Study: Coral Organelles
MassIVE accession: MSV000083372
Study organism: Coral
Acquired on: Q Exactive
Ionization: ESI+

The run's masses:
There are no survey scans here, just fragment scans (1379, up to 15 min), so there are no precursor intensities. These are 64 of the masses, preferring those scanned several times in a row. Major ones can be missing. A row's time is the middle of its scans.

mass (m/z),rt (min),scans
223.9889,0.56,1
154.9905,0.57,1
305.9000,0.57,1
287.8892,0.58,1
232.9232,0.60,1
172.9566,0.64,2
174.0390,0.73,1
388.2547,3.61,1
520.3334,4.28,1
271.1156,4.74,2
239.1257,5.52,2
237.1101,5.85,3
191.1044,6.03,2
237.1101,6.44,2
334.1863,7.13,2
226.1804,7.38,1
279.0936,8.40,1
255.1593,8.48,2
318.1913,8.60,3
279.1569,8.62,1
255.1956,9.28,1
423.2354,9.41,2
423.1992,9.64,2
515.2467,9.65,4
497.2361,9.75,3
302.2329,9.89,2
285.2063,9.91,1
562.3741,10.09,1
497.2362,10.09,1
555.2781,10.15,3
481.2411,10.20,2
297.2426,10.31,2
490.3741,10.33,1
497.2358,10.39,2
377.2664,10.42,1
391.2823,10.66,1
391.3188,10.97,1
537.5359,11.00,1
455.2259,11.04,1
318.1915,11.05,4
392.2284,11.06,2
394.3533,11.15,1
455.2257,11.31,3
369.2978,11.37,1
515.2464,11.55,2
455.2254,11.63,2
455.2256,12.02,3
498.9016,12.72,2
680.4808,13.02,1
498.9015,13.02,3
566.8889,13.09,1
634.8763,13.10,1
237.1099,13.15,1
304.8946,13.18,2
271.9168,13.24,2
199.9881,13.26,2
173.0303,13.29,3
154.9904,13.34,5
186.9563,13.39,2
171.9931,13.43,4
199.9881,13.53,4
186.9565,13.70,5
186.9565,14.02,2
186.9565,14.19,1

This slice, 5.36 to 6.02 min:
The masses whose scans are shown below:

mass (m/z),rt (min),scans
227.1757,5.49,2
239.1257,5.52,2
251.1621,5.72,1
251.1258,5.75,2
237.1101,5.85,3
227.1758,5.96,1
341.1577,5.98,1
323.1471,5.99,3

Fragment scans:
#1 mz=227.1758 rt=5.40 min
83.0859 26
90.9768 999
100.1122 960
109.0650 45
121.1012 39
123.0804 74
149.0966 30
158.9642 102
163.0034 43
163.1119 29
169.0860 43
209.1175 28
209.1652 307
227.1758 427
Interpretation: The ion is C12H23N2O2+. This scan alone may not settle the call.
Annotated peaks:
227.1758: C12H23N2O2+ precursor
209.1652: C12H21N2O+ (H2O lost)
109.0650: C7H9O+
100.1122: C6H14N+

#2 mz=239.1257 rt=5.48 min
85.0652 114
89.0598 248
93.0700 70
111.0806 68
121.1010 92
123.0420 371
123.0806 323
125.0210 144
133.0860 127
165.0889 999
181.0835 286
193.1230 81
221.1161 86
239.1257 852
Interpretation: Ion C11H20NaO4+, likely [M+Na]+ of C11H20O4; structure open.
Annotated peaks:
239.1257: C11H20NaO4+ precursor
165.0889: C8H14NaO2+ (C3H6O2 lost)
133.0860: C6H13O3+
125.0210: C4H6NaO3+
121.1010: C9H13+
111.0806: C7H11O+
93.0700: C7H9+
89.0598: C4H9O2+
85.0652: C5H9O+

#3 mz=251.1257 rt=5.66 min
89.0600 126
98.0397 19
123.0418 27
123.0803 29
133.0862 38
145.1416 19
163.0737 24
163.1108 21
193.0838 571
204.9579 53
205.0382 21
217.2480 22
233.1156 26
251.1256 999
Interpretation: Ion C12H20NaO4+, likely [M+Na]+ of C12H20O4; structure open.
Annotated peaks:
251.1256: C12H20NaO4+ precursor
233.1156: C12H18NaO3+ (H2O lost)
163.0737: C8H12NaO2+ (C4H8O2 lost)
133.0862: C6H13O3+
89.0600: C4H9O2+

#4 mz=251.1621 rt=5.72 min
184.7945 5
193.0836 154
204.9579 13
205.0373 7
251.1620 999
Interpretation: Tentative composition C13H24NaO3+.
Candidates for C13H24O3 [M+Na]+, with the chance of each:
0.11 menthyl lactate, CC1CCC(C(C)C)C(OC(=O)C(C)O)C1
0.89 none of these

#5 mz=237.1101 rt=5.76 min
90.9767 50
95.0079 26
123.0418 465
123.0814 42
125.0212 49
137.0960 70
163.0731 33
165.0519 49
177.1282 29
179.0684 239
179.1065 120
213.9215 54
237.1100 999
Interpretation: Ion C11H18NaO4+, likely [M+Na]+ of C11H18O4; structure open.
Annotated peaks:
179.1065: C11H15O2+
165.0519: C7H10NaO3+ (C4H8O lost)
163.0731: C8H12NaO2+ (C3H6O2 lost)
137.0960: C9H13O+
125.0212: C4H6NaO3+

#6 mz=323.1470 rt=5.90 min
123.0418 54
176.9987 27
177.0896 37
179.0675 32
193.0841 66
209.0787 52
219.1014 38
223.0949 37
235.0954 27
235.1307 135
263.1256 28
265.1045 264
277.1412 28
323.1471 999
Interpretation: Ion C15H24NaO6+, likely [M+Na]+ of C15H24O6; structure open.
Annotated peaks:
323.1471: C15H24NaO6+ precursor
277.1412: C14H22NaO4+ (CH2O2 lost)
265.1045: C12H18NaO5+ (C3H6O lost)
263.1256: C13H20NaO4+ (C2H4O2 lost)
235.1307: C12H20NaO3+ (C3H4O3 lost)
223.0949: C10H16NaO4+
219.1014: C13H15O3+
209.0787: C9H14NaO4+
177.0896: C9H14NaO2+

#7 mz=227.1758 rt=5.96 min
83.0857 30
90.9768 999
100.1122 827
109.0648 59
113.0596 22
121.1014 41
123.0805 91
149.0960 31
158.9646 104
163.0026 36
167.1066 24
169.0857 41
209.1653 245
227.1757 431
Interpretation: The ion is C12H23N2O2+. This scan alone may not settle the call.

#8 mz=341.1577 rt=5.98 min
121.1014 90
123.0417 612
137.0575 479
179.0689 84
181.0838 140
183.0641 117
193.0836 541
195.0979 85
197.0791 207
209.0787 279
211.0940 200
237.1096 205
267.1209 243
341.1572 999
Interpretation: Ion C15H26NaO7+, likely [M+Na]+ of C15H26O7; structure open.
Annotated peaks:
341.1572: C15H26NaO7+ precursor
267.1209: C12H20NaO5+ (C3H6O2 lost)
211.0940: C9H16NaO4+
209.0787: C9H14NaO4+
197.0791: C8H14NaO4+
121.1014: C9H13+

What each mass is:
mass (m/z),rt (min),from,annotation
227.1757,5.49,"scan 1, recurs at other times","probably C12H23N2O2+ (perhaps background, or a peak's tail)"
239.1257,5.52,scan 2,probably C11H20O4 [M+Na]+
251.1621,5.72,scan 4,tentatively C13H24NaO3+
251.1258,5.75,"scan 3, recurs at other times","probably C12H20O4 [M+Na]+ (perhaps background, or a peak's tail)"
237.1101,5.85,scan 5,probably C11H18O4 [M+Na]+
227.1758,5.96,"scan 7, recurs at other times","probably C12H23N2O2+ (perhaps background, or a peak's tail)"
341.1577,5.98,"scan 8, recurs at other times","probably C15H26O7 [M+Na]+ (perhaps background, or a peak's tail)"
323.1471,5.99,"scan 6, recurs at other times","probably C15H24O6 [M+Na]+ (perhaps background, or a peak's tail)"